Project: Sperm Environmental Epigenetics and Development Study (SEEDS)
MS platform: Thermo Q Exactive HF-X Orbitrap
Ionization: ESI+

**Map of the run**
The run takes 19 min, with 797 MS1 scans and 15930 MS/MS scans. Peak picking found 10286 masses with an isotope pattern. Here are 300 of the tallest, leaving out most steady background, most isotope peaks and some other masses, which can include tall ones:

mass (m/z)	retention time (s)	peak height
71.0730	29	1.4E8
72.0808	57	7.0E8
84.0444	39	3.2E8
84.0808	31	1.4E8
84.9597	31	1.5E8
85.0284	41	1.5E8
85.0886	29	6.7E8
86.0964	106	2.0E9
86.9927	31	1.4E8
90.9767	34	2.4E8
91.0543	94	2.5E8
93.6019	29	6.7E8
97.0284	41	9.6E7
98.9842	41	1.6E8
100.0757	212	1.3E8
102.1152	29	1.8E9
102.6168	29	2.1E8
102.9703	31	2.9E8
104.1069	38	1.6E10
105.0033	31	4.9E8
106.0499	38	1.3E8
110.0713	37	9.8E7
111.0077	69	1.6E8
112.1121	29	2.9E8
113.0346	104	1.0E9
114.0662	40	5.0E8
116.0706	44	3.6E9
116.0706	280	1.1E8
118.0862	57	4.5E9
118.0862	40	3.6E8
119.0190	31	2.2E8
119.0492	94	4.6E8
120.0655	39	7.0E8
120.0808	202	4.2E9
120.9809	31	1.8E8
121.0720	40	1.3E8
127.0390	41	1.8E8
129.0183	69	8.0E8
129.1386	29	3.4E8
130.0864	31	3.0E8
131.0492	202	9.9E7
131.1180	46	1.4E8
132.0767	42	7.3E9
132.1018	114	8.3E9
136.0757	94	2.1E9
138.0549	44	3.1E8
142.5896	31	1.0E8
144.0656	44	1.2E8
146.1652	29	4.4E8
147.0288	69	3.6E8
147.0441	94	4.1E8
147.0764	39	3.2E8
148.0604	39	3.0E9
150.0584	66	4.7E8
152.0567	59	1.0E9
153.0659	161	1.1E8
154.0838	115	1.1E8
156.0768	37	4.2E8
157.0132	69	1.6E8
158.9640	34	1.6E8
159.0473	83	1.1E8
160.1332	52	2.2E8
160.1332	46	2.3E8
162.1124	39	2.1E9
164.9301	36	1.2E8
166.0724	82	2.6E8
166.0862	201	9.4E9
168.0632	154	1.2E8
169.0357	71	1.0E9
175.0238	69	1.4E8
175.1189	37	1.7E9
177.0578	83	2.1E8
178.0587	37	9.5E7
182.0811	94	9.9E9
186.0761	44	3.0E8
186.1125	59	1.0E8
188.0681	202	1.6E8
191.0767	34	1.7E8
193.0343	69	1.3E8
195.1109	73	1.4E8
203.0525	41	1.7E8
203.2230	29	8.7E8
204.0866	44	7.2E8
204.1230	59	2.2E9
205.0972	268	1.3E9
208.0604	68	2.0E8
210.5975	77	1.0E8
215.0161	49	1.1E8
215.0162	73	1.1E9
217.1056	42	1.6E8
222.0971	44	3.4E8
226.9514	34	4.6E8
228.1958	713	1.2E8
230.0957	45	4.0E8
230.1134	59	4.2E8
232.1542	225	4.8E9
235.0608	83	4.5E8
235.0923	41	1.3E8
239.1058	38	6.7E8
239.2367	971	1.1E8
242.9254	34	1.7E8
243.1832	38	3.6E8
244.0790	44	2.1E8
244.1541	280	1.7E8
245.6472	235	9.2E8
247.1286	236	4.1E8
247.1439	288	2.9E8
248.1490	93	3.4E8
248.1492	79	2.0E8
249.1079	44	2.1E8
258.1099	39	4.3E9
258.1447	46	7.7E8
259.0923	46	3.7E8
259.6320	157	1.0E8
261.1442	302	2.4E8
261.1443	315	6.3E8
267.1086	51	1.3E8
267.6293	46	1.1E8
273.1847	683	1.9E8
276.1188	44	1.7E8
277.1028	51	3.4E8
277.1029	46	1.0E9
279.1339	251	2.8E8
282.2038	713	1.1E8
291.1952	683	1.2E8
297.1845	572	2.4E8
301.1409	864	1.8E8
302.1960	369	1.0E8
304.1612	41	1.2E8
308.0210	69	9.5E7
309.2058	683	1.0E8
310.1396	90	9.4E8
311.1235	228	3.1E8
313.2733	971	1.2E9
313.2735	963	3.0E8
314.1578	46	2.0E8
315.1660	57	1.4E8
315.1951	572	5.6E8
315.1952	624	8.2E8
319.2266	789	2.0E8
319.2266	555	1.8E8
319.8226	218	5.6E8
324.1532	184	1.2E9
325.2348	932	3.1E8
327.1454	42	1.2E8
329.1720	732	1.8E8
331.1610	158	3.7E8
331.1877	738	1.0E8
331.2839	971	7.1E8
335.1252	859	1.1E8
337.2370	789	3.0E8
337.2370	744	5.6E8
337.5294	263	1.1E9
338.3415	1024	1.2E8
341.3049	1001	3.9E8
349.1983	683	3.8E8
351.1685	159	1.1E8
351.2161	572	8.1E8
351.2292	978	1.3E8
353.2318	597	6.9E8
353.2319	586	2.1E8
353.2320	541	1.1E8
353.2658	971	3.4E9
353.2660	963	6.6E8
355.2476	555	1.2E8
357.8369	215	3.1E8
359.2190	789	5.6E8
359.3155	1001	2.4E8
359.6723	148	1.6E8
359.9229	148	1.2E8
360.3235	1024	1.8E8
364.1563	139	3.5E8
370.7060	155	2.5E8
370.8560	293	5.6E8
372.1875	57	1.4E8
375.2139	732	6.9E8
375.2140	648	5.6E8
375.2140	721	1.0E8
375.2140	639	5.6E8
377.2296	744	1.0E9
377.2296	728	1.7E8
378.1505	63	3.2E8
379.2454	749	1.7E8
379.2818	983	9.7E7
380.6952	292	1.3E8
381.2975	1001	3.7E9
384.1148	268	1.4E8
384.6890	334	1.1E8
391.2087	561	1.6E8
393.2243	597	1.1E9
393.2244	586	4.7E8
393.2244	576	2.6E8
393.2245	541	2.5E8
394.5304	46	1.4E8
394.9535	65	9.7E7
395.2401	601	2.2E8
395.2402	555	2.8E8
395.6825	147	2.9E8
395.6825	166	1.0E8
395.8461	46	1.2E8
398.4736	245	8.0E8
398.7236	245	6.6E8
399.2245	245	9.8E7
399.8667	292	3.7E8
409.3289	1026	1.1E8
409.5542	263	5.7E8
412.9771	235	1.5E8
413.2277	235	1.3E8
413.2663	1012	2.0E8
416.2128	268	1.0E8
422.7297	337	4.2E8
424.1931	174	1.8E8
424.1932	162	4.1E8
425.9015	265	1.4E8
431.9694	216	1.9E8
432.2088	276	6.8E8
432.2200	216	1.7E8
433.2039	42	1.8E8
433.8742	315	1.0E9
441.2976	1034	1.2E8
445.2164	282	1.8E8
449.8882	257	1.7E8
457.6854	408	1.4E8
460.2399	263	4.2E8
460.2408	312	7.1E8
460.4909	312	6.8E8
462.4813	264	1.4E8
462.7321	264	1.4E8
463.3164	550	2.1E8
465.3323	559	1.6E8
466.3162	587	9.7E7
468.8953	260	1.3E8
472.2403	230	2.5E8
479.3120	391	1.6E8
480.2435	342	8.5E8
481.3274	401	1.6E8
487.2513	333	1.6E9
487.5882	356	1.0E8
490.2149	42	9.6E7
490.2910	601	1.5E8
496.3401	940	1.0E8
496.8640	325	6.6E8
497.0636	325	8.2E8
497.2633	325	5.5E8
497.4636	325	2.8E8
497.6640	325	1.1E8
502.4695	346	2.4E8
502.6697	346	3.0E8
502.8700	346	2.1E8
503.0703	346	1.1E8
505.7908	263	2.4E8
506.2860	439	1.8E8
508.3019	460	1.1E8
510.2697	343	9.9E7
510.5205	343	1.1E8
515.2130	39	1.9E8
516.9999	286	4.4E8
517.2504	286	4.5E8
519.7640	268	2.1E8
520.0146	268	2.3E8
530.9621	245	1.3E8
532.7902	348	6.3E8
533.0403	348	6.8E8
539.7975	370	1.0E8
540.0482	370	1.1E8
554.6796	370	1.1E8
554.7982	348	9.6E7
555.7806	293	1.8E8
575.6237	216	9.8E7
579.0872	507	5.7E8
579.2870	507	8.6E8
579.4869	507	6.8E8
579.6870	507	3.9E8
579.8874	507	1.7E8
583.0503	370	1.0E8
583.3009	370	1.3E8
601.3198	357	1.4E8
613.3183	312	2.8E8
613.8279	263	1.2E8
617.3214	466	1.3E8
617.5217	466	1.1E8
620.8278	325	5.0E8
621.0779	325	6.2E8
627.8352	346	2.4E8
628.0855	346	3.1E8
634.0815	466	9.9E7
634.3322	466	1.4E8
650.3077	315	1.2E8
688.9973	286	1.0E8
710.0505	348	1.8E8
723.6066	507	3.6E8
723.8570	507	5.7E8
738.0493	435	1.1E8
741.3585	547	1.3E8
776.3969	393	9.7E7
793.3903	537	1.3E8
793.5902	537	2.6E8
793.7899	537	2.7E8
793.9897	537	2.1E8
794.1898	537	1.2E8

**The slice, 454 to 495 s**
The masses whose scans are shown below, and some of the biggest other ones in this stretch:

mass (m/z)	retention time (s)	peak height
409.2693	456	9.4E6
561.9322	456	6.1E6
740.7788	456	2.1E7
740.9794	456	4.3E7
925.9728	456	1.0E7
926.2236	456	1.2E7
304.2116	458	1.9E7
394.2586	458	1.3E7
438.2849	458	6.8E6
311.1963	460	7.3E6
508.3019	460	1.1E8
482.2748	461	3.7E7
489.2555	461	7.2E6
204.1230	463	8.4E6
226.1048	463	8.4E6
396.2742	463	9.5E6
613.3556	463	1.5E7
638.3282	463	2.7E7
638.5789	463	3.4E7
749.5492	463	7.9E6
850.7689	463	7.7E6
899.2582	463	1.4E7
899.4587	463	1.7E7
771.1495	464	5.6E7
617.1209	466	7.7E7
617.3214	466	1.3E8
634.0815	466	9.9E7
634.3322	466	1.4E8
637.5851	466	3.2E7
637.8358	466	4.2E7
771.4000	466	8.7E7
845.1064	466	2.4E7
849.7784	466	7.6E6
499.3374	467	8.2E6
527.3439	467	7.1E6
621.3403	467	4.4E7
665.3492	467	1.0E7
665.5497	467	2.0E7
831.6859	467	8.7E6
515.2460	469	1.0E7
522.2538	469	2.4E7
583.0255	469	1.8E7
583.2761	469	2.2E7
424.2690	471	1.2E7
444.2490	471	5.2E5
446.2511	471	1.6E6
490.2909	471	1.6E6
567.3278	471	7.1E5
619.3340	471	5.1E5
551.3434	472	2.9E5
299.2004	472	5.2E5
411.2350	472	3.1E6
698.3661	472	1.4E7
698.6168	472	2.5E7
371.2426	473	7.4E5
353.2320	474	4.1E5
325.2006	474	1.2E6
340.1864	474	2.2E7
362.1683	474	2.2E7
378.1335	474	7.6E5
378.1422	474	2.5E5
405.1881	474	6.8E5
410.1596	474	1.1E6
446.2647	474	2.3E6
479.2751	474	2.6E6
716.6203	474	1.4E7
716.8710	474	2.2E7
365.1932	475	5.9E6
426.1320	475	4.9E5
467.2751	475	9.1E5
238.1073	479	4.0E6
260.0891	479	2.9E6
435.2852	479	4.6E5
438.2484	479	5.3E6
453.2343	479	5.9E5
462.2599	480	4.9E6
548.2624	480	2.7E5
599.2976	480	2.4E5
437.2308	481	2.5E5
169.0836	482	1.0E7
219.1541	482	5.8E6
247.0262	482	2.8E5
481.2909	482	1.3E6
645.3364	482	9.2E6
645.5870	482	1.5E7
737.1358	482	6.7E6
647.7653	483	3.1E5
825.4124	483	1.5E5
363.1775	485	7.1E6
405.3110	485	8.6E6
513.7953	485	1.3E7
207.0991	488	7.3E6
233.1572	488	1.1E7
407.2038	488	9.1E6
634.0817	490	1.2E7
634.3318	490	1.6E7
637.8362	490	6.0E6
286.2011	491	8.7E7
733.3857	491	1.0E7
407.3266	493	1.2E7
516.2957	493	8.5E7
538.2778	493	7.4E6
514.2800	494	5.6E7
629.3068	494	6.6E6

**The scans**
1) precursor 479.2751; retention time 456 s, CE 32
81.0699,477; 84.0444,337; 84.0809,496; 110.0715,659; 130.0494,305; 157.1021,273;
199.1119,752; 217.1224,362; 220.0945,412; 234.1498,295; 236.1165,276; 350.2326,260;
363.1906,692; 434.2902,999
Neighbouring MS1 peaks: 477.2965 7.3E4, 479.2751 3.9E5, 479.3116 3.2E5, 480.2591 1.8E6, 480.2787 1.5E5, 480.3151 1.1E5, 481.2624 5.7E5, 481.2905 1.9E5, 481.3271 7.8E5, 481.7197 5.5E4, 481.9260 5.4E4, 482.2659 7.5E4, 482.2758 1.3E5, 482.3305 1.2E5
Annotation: Best ion formula, uncertain: C25H39N2O7+. This scan alone may not settle the call.
Fragment ions:
  m/z 363.1906 C19H27N2O5+ loss of C6H12O2
  m/z 350.2326 C20H32NO4+ loss of C5H7NO3
  m/z 236.1165 C12H16N2O3+•
  m/z 234.1498 C14H20NO2+
  m/z 217.1224 C14H17O2+
  m/z 199.1119 C14H15O+
  m/z 157.1021 C12H13+
  m/z 130.0494 C5H8NO3+
  m/z 84.0809 C5H10N+
  m/z 84.0444 C4H6NO+
  m/z 81.0699 C6H9+

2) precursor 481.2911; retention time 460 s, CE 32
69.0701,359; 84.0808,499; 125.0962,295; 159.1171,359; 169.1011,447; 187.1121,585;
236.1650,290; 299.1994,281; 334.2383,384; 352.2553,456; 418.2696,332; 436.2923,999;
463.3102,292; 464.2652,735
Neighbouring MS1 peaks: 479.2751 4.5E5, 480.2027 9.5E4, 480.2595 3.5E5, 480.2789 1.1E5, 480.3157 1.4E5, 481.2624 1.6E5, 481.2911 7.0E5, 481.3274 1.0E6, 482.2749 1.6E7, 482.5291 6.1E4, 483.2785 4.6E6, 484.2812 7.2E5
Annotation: Best ion formula, uncertain: C25H41N2O7+. This scan alone may not settle the call. The spectrum may be mixed.
Fragment ions:
  m/z 464.2652 C25H38NO7+ loss of NH3
  m/z 436.2923 C24H40N2O5+•
  m/z 334.2383 C20H32NO3+ loss of C5H9NO4
  m/z 236.1650 C14H22NO2+
  m/z 187.1121 C13H15O+
  m/z 169.1011 C13H13+
  m/z 159.1171 C12H15+
  m/z 125.0962 C8H13O+
  m/z 84.0808 C5H10N+
  m/z 69.0701 C5H9+

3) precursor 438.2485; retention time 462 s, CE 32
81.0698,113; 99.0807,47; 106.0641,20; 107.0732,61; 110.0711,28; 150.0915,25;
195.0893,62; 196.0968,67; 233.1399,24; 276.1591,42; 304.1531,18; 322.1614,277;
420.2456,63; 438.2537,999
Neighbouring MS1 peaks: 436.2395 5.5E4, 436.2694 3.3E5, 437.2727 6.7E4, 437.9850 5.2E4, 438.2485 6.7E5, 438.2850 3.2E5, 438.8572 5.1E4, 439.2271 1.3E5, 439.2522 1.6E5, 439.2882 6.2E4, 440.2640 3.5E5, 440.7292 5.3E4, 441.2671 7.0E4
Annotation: Small ions: 150.0915 C9H12NO+, 110.0711 C5H8N3+, 99.0807 C6H11O+, 81.0698 C6H9+.

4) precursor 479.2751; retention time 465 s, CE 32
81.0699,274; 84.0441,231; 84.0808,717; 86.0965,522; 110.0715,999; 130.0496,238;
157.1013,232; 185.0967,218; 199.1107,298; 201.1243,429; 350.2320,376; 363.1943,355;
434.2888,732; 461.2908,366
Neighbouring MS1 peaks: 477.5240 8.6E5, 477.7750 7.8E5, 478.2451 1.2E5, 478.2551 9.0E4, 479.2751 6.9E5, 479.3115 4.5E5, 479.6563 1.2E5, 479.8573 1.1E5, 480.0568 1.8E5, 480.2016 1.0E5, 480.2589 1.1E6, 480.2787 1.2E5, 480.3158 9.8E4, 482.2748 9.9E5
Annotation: Best ion formula, uncertain: C25H39N2O7+. Another ion of the same compound would help confirm this.
Fragment ions:
  m/z 350.2320 C20H32NO4+ loss of C5H7NO3
  m/z 201.1243 C9H17N2O3+
  m/z 185.0967 C13H13O+
  m/z 157.1013 C12H13+
  m/z 130.0496 C5H8NO3+
  m/z 86.0965 C5H12N+
  m/z 84.0808 C5H10N+
  m/z 84.0441 C4H6NO+
  m/z 81.0699 C6H9+

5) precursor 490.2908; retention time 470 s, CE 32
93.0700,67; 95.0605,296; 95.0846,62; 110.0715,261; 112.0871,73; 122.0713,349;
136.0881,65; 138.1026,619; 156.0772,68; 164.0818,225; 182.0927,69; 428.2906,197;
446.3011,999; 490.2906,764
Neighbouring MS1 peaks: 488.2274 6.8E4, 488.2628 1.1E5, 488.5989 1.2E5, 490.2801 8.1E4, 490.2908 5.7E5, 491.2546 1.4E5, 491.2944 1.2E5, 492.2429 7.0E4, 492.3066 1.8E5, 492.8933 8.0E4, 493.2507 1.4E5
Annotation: Likely formula C26H39N3O6 ([M+H]+, ion C26H40N3O6+). Likely class: Carboxylic acids and derivatives. This scan alone may not settle the call.
Fragment ions:
  m/z 490.2906 precursor
  m/z 446.3011 C25H40N3O4+ loss of CO2
  m/z 428.2906 C25H38N3O3+ loss of CH2O3
  m/z 182.0927 C8H12N3O2+
  m/z 164.0818 C8H10N3O+
  m/z 156.0772 C6H10N3O2+
  m/z 138.1026 C7H12N3+
  m/z 122.0713 C6H8N3+
  m/z 112.0871 C5H10N3+
  m/z 110.0715 C5H8N3+
  m/z 95.0605 C5H7N2+
  m/z 93.0700 C7H9+

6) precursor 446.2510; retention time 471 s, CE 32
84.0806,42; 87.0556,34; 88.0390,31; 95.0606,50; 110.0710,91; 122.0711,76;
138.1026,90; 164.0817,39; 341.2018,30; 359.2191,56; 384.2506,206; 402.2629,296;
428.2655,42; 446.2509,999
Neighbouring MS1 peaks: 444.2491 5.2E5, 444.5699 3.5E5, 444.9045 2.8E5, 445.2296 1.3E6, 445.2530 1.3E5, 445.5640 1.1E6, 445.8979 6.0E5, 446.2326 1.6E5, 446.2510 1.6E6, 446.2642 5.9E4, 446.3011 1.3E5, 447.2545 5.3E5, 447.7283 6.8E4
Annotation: Likely formula C23H37NO6 ([M+Na]+, ion C23H37NNaO6+). Another ion of the same compound would help confirm this. The spectrum may be mixed.
Fragment ions:
  m/z 446.2509 precursor
  m/z 402.2629 C22H37NNaO4+ loss of CO2
  m/z 384.2506 C22H35NNaO3+ loss of CH2O3
  m/z 359.2191 C20H32NaO4+ loss of C3H5NO2
  m/z 88.0390 C3H6NO2+
  m/z 84.0806 C5H10N+

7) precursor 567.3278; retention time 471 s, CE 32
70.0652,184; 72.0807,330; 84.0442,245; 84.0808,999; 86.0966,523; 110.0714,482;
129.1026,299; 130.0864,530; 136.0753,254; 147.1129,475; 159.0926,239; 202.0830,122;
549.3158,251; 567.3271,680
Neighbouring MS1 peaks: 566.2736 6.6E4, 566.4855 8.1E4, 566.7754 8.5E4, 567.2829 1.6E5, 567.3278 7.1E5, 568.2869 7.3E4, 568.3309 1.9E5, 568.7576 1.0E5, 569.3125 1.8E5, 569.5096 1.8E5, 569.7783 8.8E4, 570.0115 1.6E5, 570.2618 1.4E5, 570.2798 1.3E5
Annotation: Small ions: 147.1129 C6H15N2O2+, 130.0864 C6H12NO2+, 129.1026 C6H13N2O+, 110.0714 C5H8N3+, 86.0966 C5H12N+, 84.0808 C5H10N+, 84.0442 C4H6NO+, 72.0807 C4H10N+, 70.0652 C4H8N+. Possible markers: 110.0714 (histidine immonium), 86.0966 (leucine or isoleucine immonium), 84.0808 (lysine or pipecolate immonium).

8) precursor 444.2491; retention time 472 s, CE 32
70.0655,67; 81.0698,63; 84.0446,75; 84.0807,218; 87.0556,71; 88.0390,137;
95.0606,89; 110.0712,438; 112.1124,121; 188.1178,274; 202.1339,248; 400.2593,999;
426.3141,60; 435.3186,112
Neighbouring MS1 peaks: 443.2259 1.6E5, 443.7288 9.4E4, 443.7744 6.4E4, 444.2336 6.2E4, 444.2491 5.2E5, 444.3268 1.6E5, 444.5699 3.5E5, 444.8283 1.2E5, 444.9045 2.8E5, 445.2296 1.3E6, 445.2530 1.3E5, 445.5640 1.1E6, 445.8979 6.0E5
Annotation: Best ion formula, uncertain: C24H34N3O5+. Another ion of the same compound would help confirm this. The spectrum may be mixed.
Fragment ions:
  m/z 400.2593 C23H34N3O3+ loss of CO2
  m/z 202.1339 C12H16N3+
  m/z 188.1178 C11H14N3+
  m/z 112.1124 C7H14N+
  m/z 110.0712 C5H8N3+
  m/z 95.0606 C5H7N2+
  m/z 88.0390 C3H6NO2+
  m/z 87.0556 C3H7N2O+
  m/z 84.0807 C5H10N+
  m/z 84.0446 C4H6NO+
  m/z 81.0698 C6H9+
  m/z 70.0655 C4H8N+

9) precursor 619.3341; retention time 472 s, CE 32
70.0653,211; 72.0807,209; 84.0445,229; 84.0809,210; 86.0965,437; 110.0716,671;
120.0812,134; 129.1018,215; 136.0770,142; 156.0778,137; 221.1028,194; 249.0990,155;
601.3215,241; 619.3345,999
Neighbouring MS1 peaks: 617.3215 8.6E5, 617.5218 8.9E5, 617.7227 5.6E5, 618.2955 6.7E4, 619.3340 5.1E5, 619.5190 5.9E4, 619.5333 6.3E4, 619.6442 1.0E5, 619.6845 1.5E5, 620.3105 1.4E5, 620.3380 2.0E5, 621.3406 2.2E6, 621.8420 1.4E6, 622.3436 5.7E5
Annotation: Small ions: 120.0812 C8H10N+, 110.0716 C5H8N3+, 86.0965 C5H12N+, 84.0809 C5H10N+, 84.0445 C4H6NO+, 72.0807 C4H10N+, 70.0653 C4H8N+. Possible markers: 120.0812 (phenylalanine immonium), 110.0716 (histidine immonium), 86.0965 (leucine or isoleucine immonium). Tentative formulas, best first: C31H47N4O9+, score 0.40.

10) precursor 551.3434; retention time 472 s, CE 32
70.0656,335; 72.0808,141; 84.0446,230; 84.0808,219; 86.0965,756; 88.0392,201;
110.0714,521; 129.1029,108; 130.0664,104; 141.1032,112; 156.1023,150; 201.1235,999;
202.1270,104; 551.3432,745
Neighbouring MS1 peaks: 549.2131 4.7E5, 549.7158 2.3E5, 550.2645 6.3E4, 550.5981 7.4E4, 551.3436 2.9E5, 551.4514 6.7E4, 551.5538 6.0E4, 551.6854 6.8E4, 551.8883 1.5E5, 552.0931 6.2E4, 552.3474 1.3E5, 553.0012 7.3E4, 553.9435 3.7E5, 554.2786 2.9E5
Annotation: Tentative formulas, best first: C28H47N4O7+, score 0.68. Top candidate: [M+H]+ of C28H46N4O7. Under C28H47N4O7+: assigned ions: 201.1235 C9H17N2O3+, 156.1023 C8H14NO2+, 141.1032 C7H13N2O+, 129.1029 C6H13N2O+, 110.0714 C5H8N3+, 88.0392 C3H6NO2+, 86.0965 C5H12N+, 84.0808 C5H10N+, 84.0446 C4H6NO+, 72.0808 C4H10N+, 70.0656 C4H8N+. The spectrum may be mixed.

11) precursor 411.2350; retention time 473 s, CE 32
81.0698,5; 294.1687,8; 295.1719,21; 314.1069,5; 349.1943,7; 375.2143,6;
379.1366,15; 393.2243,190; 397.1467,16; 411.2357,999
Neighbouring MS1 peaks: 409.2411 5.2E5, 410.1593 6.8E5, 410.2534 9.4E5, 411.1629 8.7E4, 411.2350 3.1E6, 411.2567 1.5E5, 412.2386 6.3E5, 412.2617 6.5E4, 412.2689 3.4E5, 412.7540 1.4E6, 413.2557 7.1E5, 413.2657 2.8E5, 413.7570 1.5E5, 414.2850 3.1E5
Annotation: Likely formula C20H36O7 ([M+Na]+, ion C20H36NaO7+).
Fragment ions:
  m/z 411.2357 precursor
  m/z 393.2243 C20H34NaO6+ loss of H2O

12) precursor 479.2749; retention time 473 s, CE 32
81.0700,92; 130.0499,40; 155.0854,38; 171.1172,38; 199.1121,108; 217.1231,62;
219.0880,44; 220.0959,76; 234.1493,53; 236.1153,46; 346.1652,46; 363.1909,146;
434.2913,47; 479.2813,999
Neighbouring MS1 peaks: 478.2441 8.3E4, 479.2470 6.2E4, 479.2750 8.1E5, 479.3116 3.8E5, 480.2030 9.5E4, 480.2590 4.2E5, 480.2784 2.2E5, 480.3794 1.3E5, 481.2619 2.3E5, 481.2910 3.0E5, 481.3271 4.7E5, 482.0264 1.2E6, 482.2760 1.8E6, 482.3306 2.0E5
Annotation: Tentative formulas, best first: C25H39N2O7+, score 0.74. Top candidate: [M+H]+ of C25H38N2O7. Under C25H39N2O7+: assigned ions: 363.1909 C19H27N2O5+, 346.1652 C19H24NO5+, 234.1493 C14H20NO2+, 217.1231 C14H17O2+, 199.1121 C14H15O+, 171.1172 C13H15+, 155.0854 C12H11+, 130.0499 C5H8NO3+, 81.0700 C6H9+.

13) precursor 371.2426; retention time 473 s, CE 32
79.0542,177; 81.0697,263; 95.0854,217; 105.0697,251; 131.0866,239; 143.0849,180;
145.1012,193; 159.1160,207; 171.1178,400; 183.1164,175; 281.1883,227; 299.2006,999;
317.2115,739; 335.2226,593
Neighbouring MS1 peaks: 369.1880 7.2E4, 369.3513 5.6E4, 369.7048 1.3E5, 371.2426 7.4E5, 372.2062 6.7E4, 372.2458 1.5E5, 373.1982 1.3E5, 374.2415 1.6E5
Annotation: Tentatively 15(R),19(R)-hydroxy Prostaglandin F2-alpha, CC(O)CCCC(O)C=CC1C(O)CC(O)C1CC=CCCCC(=O)O or a related isomer (C20H34O6, [M+H]+).
Fragment ions:
  m/z 335.2226 C20H31O4+ loss of 2 H2O
  m/z 317.2115 C20H29O3+ loss of 3 H2O
  m/z 299.2006 C20H27O2+
  m/z 183.1164 C14H15+
  m/z 171.1178 C13H15+
  m/z 159.1160 C12H15+
  m/z 145.1012 C11H13+
  m/z 143.0849 C11H11+
  m/z 105.0697 C8H9+
  m/z 95.0854 C7H11+
  m/z 81.0697 C6H9+
  m/z 79.0542 C6H7+

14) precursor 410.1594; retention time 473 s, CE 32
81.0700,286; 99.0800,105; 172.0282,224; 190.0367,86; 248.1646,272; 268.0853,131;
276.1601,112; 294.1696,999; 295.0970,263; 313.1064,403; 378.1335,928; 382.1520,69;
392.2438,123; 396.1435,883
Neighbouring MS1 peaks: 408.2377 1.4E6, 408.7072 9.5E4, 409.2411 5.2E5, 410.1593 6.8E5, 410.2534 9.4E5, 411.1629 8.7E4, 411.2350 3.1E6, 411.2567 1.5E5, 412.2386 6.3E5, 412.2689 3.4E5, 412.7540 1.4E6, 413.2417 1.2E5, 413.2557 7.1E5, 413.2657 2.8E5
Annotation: Mass differences fit CH4O to 378.1335. Small ions: 81.0700 C6H9+. The spectrum may be mixed.

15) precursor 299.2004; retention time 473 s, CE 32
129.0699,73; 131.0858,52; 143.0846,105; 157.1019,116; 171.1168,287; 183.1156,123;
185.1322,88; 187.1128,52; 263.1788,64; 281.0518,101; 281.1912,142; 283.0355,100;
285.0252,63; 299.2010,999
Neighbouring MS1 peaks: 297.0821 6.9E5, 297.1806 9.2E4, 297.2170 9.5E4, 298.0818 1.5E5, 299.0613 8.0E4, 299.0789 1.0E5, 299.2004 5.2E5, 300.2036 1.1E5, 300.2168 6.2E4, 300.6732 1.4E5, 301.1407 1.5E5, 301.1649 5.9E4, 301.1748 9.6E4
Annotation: Mass differences fit H2O to 281.1912, 2 H2O to 263.1788. Small ions: 171.1168 C13H15+, 157.1019 C12H13+, 131.0858 C10H11+, 129.0699 C10H9+.

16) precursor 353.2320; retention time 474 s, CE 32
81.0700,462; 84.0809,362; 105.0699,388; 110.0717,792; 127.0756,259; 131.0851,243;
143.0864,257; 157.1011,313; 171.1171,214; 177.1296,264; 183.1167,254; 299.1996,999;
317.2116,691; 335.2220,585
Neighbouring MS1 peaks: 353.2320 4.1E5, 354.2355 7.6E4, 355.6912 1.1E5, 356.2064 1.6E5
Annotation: Mass differences fit H2O to 335.2220, 2 H2O to 317.2116, 3 H2O to 299.1996. Small ions: 171.1171 C13H15+, 131.0851 C10H11+, 127.0756 C7H11O2+, 110.0717 C5H8N3+, 105.0699 C8H9+, 84.0809 C5H10N+, 81.0700 C6H9+. Possible markers: 110.0717 (histidine immonium), 84.0809 (lysine or pipecolate immonium).

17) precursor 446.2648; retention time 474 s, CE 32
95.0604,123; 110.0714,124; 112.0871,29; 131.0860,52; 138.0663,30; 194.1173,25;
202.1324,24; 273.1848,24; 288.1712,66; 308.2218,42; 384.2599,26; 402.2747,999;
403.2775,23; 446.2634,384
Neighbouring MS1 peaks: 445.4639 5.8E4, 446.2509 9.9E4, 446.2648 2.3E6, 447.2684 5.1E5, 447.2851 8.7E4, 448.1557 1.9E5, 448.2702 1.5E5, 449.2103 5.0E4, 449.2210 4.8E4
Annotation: Best ion formula, uncertain: C24H36N3O5+.
Fragment ions:
  m/z 446.2634 precursor
  m/z 402.2747 C23H36N3O3+ loss of CO2
  m/z 308.2218 C18H30NO3+ loss of C6H6N2O2
  m/z 288.1712 C16H22N3O2+ loss of C8H14O3
  m/z 131.0860 C10H11+
  m/z 110.0714 C5H8N3+
  m/z 95.0604 C5H7N2+

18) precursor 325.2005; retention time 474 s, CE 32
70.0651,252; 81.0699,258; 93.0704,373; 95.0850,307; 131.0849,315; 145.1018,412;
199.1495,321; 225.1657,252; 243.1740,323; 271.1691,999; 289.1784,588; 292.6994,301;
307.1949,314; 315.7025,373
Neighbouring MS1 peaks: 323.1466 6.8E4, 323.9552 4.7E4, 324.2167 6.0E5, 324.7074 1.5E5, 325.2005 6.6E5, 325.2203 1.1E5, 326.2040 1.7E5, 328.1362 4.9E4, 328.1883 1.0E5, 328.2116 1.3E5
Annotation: Mass differences fit 2 H2O to 289.1784, 3 H2O to 271.1691. Small ions: 145.1018 C11H13+, 95.0850 C7H11+, 93.0704 C7H9+, 81.0699 C6H9+, 70.0651 C4H8N+. Possible markers: 70.0651 (proline immonium).

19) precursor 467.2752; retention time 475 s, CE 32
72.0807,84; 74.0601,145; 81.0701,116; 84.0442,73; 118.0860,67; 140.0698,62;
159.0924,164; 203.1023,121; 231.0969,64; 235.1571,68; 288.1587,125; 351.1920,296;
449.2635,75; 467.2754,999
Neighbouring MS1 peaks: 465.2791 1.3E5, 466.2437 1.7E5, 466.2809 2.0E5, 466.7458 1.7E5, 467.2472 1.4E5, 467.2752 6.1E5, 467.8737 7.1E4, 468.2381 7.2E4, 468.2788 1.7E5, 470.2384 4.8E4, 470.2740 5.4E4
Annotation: Tentative formulas, best first: C24H39N2O7+, score 0.88. Top candidate: [M+H]+ of C24H38N2O7. Under C24H39N2O7+: assigned product ions: 449.2635 C24H37N2O6+, 351.1920 C18H27N2O5+, 288.1587 C17H22NO3+, 231.0969 C9H15N2O5+, 203.1023 C8H15N2O4+, 159.0924 C10H11N2+, 140.0698 C7H10NO2+, 118.0860 C5H12NO2+, 84.0442 C4H6NO+, 81.0701 C6H9+, 74.0601 C3H8NO+, 72.0807 C4H10N+.

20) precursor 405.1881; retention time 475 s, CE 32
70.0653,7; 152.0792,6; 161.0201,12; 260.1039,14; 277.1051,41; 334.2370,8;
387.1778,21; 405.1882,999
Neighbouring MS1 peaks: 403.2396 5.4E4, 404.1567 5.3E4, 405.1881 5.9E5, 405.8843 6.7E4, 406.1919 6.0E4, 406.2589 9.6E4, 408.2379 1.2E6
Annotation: Mass differences fit H2O to 387.1778. Small ions: 70.0653 C4H8N+. Possible markers: 70.0653 (proline immonium).

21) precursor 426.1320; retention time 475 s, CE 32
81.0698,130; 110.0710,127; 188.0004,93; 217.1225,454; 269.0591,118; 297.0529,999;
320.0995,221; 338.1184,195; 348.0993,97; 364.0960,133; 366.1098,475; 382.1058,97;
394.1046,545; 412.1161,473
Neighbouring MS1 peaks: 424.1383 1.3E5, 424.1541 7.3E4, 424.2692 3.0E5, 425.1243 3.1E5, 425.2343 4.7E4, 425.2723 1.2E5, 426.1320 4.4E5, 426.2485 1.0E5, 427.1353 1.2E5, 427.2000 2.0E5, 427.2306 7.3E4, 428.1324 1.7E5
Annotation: Small ions: 110.0710 C5H8N3+, 81.0698 C6H9+.

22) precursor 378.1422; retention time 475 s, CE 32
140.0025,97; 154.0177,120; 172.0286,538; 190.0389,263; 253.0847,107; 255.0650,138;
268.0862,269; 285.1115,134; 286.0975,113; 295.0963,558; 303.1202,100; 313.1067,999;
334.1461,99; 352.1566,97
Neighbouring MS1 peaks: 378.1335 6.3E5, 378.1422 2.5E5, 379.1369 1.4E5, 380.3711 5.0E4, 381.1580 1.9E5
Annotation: Tentative formulas, best first: C14H25N3O7P+, score 0.26. The spectrum may be mixed.

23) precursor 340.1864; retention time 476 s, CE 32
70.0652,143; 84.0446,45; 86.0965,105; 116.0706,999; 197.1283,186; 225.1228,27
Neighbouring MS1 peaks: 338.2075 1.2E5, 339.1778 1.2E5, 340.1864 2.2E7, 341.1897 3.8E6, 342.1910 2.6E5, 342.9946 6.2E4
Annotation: Tentatively CCC(C)C(NC(=O)C1CCC(=O)N1)C(=O)N1CCCC1C(=O)O or a related isomer (C16H25N3O5, [M+H]+).
Fragment ions:
  m/z 197.1283 C10H17N2O2+ loss of C6H9NO3
  m/z 116.0706 C5H10NO2+
  m/z 86.0965 C5H12N+
  m/z 84.0446 C4H6NO+
  m/z 70.0652 C4H8N+

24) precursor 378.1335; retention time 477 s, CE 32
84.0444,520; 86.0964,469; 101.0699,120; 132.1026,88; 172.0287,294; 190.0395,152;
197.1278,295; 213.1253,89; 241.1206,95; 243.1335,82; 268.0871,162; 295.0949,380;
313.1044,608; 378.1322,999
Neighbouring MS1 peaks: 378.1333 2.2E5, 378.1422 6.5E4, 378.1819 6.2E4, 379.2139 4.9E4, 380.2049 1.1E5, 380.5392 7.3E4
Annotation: Small ions: 132.1026 C6H14NO2+, 86.0964 C5H12N+, 84.0444 C4H6NO+. Possible markers: 86.0964 (leucine or isoleucine immonium), 84.0444 (glutamate or glutamine fragment).

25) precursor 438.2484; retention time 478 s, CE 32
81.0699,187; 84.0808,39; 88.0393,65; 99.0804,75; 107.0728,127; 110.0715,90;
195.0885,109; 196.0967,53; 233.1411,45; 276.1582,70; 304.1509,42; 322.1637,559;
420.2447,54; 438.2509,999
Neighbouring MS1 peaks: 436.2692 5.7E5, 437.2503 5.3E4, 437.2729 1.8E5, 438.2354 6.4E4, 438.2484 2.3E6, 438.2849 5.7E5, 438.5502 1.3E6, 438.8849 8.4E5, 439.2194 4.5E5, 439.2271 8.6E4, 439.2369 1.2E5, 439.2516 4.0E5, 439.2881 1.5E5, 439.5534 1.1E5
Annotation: Best ion formula, uncertain: C23H36NO7+. The spectrum may be mixed.

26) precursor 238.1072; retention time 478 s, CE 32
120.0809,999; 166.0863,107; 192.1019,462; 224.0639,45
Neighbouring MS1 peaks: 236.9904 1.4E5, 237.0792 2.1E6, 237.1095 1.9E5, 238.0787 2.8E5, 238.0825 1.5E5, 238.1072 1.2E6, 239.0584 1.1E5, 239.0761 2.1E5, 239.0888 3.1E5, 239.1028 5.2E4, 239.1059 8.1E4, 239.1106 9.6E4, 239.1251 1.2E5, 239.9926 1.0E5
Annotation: Likely formula C12H15NO4 ([M+H]+, ion C12H16NO4+). Likely class: Carboxylic acids and derivatives.
Ranked candidates for C12H15NO4 [M+H]+:
  N-lactoyl-phenylalanine, CC(O)C(=O)NC(Cc1ccccc1)C(=O)O 0.27
  something else 0.73
Fragment ions:
  m/z 192.1019 C11H14NO2+ loss of CH2O2
  m/z 166.0863 C9H12NO2+ loss of C3H4O2
  m/z 120.0809 C8H10N+ loss of C4H6O4

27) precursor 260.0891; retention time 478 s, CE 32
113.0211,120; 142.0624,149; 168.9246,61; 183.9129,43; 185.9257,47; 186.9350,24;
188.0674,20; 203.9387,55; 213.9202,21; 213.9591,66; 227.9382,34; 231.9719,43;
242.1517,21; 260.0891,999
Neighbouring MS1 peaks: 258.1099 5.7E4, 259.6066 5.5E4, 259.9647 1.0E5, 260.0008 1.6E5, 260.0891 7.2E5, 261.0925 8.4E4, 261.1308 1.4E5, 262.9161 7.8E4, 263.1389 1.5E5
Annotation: Appears at about the same time as scan 26, and the two masses fit one molecule, C12H15NO4, as [M+H]+ there and [M+Na]+ here. Tentatively N-lactoyl-phenylalanine, CC(O)C(=O)NC(Cc1ccccc1)C(=O)O (C12H15NO4, [M+Na]+).

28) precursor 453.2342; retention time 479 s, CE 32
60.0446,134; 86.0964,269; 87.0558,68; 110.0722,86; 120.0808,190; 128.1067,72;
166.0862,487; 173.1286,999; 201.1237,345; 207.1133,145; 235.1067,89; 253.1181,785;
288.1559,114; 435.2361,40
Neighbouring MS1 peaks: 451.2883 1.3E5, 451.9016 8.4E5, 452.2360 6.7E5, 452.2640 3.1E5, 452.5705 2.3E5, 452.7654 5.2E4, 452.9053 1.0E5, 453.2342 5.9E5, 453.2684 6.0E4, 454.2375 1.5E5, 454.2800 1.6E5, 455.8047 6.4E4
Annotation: Likely formula C21H32N4O7 ([M+H]+, ion C21H33N4O7+). Likely class: Polypeptides.
Ranked candidates for C21H32N4O7 [M+H]+:
  CCC(C)C(NC(=O)C(N)CO)C(=O)NC(CO)C(=O)NC(Cc1ccccc1)C(=O)O (in silico) 0.15
  CC(C)CC(NC(=O)C(N)CO)C(=O)NC(CO)C(=O)NC(Cc1ccccc1)C(=O)O (in silico) 0.03
  something else 0.82
Fragment ions:
  m/z 288.1559 C12H22N3O5+ loss of C9H11NO2
  m/z 253.1181 C12H17N2O4+
  m/z 207.1133 C11H15N2O2+
  m/z 201.1237 C9H17N2O3+
  m/z 173.1286 C8H17N2O2+
  m/z 166.0862 C9H12NO2+
  m/z 128.1067 C7H14NO+
  m/z 120.0808 C8H10N+
  m/z 110.0722 C5H8N3+
  m/z 87.0558 C3H7N2O+
  m/z 86.0964 C5H12N+
  m/z 60.0446 C2H6NO+

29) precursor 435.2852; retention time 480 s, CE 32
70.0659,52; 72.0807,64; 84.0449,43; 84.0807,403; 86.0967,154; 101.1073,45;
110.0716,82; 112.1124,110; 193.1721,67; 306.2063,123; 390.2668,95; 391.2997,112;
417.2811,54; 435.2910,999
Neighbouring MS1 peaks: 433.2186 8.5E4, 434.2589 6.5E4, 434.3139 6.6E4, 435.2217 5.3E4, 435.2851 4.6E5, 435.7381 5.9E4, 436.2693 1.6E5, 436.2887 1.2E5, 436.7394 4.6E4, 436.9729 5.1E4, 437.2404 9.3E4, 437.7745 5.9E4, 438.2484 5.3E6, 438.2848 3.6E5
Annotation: Small ions: 112.1124 C7H14N+, 110.0716 C5H8N3+, 101.1073 C5H13N2+, 86.0967 C5H12N+, 84.0807 C5H10N+, 84.0449 C4H6NO+, 72.0807 C4H10N+. Possible markers: 110.0716 (histidine immonium), 86.0967 (leucine or isoleucine immonium), 84.0807 (lysine or pipecolate immonium). Tentative formulas, best first: C24H39N2O5+, score 0.43.

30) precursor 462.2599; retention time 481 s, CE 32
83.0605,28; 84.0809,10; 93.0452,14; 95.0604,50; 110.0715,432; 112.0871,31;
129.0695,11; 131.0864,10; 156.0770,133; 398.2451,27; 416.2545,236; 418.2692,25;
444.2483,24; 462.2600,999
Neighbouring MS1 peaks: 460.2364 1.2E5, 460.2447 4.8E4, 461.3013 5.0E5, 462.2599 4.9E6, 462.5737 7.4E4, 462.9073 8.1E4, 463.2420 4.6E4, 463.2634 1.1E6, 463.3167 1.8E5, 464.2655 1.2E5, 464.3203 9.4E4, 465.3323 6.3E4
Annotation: Likely formula C24H35N3O6 ([M+H]+, ion C24H36N3O6+).
Fragment ions:
  m/z 462.2600 precursor
  m/z 444.2483 C24H34N3O5+ loss of H2O
  m/z 418.2692 C23H36N3O4+ loss of CO2
  m/z 416.2545 C23H34N3O4+ loss of CH2O2
  m/z 398.2451 C23H32N3O3+ loss of CH2O2 + H2O
  m/z 156.0770 C6H10N3O2+
  m/z 112.0871 C5H10N3+
  m/z 110.0715 C5H8N3+
  m/z 95.0604 C5H7N2+
  m/z 83.0605 C4H7N2+

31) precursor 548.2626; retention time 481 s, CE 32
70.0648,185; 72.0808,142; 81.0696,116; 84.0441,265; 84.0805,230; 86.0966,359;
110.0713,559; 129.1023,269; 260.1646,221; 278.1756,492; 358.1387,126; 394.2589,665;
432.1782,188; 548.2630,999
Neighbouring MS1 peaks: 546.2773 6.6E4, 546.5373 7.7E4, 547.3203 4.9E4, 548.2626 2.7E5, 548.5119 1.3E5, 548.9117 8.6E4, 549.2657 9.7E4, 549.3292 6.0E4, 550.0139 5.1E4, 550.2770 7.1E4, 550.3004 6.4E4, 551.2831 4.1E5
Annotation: Small ions: 129.1023 C6H13N2O+, 110.0713 C5H8N3+, 86.0966 C5H12N+, 84.0805 C5H10N+, 84.0441 C4H6NO+, 81.0696 C6H9+, 72.0808 C4H10N+, 70.0648 C4H8N+. Possible markers: 110.0713 (histidine immonium), 86.0966 (leucine or isoleucine immonium), 84.0805 (lysine or pipecolate immonium).

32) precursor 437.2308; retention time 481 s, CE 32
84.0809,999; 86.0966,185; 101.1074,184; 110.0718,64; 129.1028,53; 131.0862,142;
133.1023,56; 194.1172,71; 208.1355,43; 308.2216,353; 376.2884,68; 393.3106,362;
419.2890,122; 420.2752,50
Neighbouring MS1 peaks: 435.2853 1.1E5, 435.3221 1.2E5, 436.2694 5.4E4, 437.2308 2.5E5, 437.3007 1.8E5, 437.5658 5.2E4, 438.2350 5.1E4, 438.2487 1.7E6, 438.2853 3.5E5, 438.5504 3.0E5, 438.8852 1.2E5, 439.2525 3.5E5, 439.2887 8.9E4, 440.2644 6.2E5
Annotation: Small ions: 131.0862 C10H11+, 129.1028 C6H13N2O+, 101.1074 C5H13N2+, 86.0966 C5H12N+, 84.0809 C5H10N+. Possible markers: 86.0966 (leucine or isoleucine immonium), 84.0809 (lysine or pipecolate immonium).

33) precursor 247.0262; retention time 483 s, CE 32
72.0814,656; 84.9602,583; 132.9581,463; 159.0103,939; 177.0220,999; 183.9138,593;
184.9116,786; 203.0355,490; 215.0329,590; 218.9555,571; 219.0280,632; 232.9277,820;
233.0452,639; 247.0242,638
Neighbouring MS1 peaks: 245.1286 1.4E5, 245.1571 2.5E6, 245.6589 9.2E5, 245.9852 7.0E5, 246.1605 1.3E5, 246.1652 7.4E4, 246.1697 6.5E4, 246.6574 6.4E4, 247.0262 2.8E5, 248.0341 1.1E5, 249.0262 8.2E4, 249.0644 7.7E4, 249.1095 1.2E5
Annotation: Mass differences fit CO2 to 203.0355.

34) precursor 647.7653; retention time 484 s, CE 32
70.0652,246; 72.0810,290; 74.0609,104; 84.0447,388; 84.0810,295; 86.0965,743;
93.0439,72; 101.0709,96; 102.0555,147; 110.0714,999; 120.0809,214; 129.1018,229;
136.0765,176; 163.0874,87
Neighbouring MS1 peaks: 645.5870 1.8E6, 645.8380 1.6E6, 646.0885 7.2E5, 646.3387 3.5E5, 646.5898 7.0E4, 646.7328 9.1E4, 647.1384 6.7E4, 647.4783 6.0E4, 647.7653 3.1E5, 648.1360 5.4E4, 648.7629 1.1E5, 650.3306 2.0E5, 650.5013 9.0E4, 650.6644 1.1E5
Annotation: Small ions: 120.0809 C8H10N+, 110.0714 C5H8N3+, 102.0555 C4H8NO2+, 101.0709 C4H9N2O+, 86.0965 C5H12N+, 84.0810 C5H10N+, 84.0447 C4H6NO+, 72.0810 C4H10N+, 70.0652 C4H8N+. Possible markers: 120.0809 (phenylalanine immonium), 110.0714 (histidine immonium), 86.0965 (leucine or isoleucine immonium).

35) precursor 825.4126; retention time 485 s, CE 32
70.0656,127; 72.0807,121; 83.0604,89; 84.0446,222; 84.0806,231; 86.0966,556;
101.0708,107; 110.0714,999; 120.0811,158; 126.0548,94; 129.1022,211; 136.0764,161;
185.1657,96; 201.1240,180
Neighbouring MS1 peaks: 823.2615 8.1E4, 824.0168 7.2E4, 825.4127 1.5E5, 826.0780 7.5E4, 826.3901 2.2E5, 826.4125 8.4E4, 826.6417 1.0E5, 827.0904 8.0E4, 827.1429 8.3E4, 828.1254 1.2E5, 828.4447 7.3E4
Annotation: Small ions: 136.0764 C8H10NO+, 129.1022 C6H13N2O+, 126.0548 C6H8NO2+, 120.0811 C8H10N+, 110.0714 C5H8N3+, 101.0708 C4H9N2O+, 86.0966 C5H12N+, 84.0806 C5H10N+, 84.0446 C4H6NO+, 83.0604 C4H7N2+, 72.0807 C4H10N+, 70.0656 C4H8N+. Possible markers: 136.0764 (tyrosine immonium), 120.0811 (phenylalanine immonium), 110.0714 (histidine immonium).

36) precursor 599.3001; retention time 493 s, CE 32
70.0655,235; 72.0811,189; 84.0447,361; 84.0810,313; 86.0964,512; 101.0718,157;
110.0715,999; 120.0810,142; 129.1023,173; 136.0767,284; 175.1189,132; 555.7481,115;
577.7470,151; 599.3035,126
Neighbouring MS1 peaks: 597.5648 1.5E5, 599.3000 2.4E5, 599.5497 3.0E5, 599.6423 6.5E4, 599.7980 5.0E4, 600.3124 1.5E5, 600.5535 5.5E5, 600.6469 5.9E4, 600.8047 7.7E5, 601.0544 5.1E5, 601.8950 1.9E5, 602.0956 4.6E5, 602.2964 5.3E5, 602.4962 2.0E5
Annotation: Small ions: 129.1023 C6H13N2O+, 120.0810 C8H10N+, 110.0715 C5H8N3+, 86.0964 C5H12N+, 84.0810 C5H10N+, 84.0447 C4H6NO+, 72.0811 C4H10N+, 70.0655 C4H8N+. Possible markers: 110.0715 (histidine immonium), 86.0964 (leucine or isoleucine immonium), 84.0810 (lysine or pipecolate immonium). The spectrum may be mixed.

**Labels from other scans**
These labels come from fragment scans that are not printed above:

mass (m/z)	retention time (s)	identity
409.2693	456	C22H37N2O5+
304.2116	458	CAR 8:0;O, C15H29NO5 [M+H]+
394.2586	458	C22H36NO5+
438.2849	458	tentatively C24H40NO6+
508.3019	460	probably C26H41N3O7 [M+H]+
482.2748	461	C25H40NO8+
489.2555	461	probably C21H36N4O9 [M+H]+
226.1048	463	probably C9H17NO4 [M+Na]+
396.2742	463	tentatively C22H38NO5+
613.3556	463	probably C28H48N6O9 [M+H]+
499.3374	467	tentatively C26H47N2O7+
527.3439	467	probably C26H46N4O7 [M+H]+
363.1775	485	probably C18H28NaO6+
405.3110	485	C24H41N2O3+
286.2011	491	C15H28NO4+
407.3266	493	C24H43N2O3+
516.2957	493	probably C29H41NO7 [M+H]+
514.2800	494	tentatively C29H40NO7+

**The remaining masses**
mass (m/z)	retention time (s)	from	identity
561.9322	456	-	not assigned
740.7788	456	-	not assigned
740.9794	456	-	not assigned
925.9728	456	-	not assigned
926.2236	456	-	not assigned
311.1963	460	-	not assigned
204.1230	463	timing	probably [M+H]+ of the molecule that gives 226.1048 (C9H17NO4)
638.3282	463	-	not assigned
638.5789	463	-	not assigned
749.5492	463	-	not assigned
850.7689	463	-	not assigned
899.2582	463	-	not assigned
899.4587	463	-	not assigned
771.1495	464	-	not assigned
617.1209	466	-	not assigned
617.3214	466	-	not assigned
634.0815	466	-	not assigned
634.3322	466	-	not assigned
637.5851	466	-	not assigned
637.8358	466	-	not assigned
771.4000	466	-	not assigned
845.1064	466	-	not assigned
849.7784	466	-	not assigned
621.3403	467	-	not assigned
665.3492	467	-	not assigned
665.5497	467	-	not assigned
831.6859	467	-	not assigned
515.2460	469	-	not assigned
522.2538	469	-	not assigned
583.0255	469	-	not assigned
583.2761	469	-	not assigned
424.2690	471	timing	probably [M+H]+ of the molecule that gives 446.2511 (C23H37NO6)
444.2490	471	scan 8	tentatively C24H34N3O5+ (the spectrum may be mixed)
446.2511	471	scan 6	probably C23H37NO6 [M+Na]+ (the spectrum may be mixed)
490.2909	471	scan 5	probably C26H39N3O6 [M+H]+
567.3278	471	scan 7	not assigned
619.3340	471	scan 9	not assigned
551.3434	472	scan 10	not assigned
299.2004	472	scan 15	not assigned
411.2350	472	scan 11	probably C20H36O7 [M+Na]+
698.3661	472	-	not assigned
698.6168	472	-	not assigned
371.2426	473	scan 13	tentatively 15(R),19(R)-hydroxy Prostaglandin F2-alpha or an isomer, C20H34O6 [M+H]+
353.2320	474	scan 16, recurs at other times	not assigned (perhaps background, or a peak's tail)
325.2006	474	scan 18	not assigned
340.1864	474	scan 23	tentatively CCC(C)C(NC(=O)C1CCC(=O)N1)C(=O)N1CCCC1C(=O)O or an isomer, C16H25N3O5 [M+H]+
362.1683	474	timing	probably [M+Na]+ of the molecule that gives 340.1864 (tentatively CCC(C)C(NC(=O)C1CCC(=O)N1)C(=O)N1CCCC1C(=O)O or an isomer)
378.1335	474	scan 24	not assigned
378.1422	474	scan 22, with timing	probably [M+K]+ of the molecule that gives 340.1864 (tentatively CCC(C)C(NC(=O)C1CCC(=O)N1)C(=O)N1CCCC1C(=O)O or an isomer)
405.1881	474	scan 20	not assigned
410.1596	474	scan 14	not assigned
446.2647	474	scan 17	tentatively C24H36N3O5+
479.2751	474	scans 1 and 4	tentatively C25H39N2O7+
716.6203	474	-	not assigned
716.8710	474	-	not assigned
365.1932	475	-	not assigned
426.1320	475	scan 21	not assigned
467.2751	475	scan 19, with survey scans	probably an isotope peak of 464.2754
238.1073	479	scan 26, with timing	probably [M+H]+ of the molecule that gives 260.0891 (tentatively N-lactoyl-phenylalanine)
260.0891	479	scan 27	tentatively N-lactoyl-phenylalanine, C12H15NO4 [M+Na]+
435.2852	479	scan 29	not assigned
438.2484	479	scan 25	tentatively C23H36NO7+ (the spectrum may be mixed)
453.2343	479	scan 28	probably C21H32N4O7 [M+H]+
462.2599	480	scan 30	probably C24H35N3O6 [M+H]+
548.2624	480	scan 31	not assigned
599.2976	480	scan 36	not assigned
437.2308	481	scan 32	not assigned
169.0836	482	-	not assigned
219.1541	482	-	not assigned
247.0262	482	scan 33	not assigned
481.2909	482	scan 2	tentatively C25H41N2O7+ (the spectrum may be mixed)
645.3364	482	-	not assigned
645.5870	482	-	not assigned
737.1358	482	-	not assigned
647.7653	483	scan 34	not assigned
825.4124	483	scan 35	not assigned
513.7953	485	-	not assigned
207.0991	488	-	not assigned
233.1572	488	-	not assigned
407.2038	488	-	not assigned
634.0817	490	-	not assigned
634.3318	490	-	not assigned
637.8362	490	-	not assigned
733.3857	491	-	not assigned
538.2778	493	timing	probably [M+Na]+ of the molecule that gives 516.2957 (C29H41NO7)
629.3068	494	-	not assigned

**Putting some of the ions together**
- At 463 s, 2 masses probably come from one molecule, C9H17NO4: 226.1048 [M+Na]+ and 204.1230 [M+H]+.
- At 471 s, 2 masses probably come from one molecule, C23H37NO6: 446.2511 [M+Na]+ and 424.2690 [M+H]+.
- At 474 s, 3 masses probably come from one molecule, tentatively CCC(C)C(NC(=O)C1CCC(=O)N1)C(=O)N1CCCC1C(=O)O or an isomer (C16H25N3O5): 340.1864 [M+H]+, 362.1683 [M+Na]+ and 378.1422 [M+K]+.
- At 479 s, 2 masses probably come from one molecule, tentatively N-lactoyl-phenylalanine (C12H15NO4): 260.0891 [M+Na]+ and 238.1073 [M+H]+.
- At 493 s, 2 masses probably come from one molecule, C29H41NO7: 516.2957 [M+H]+ and 538.2778 [M+Na]+.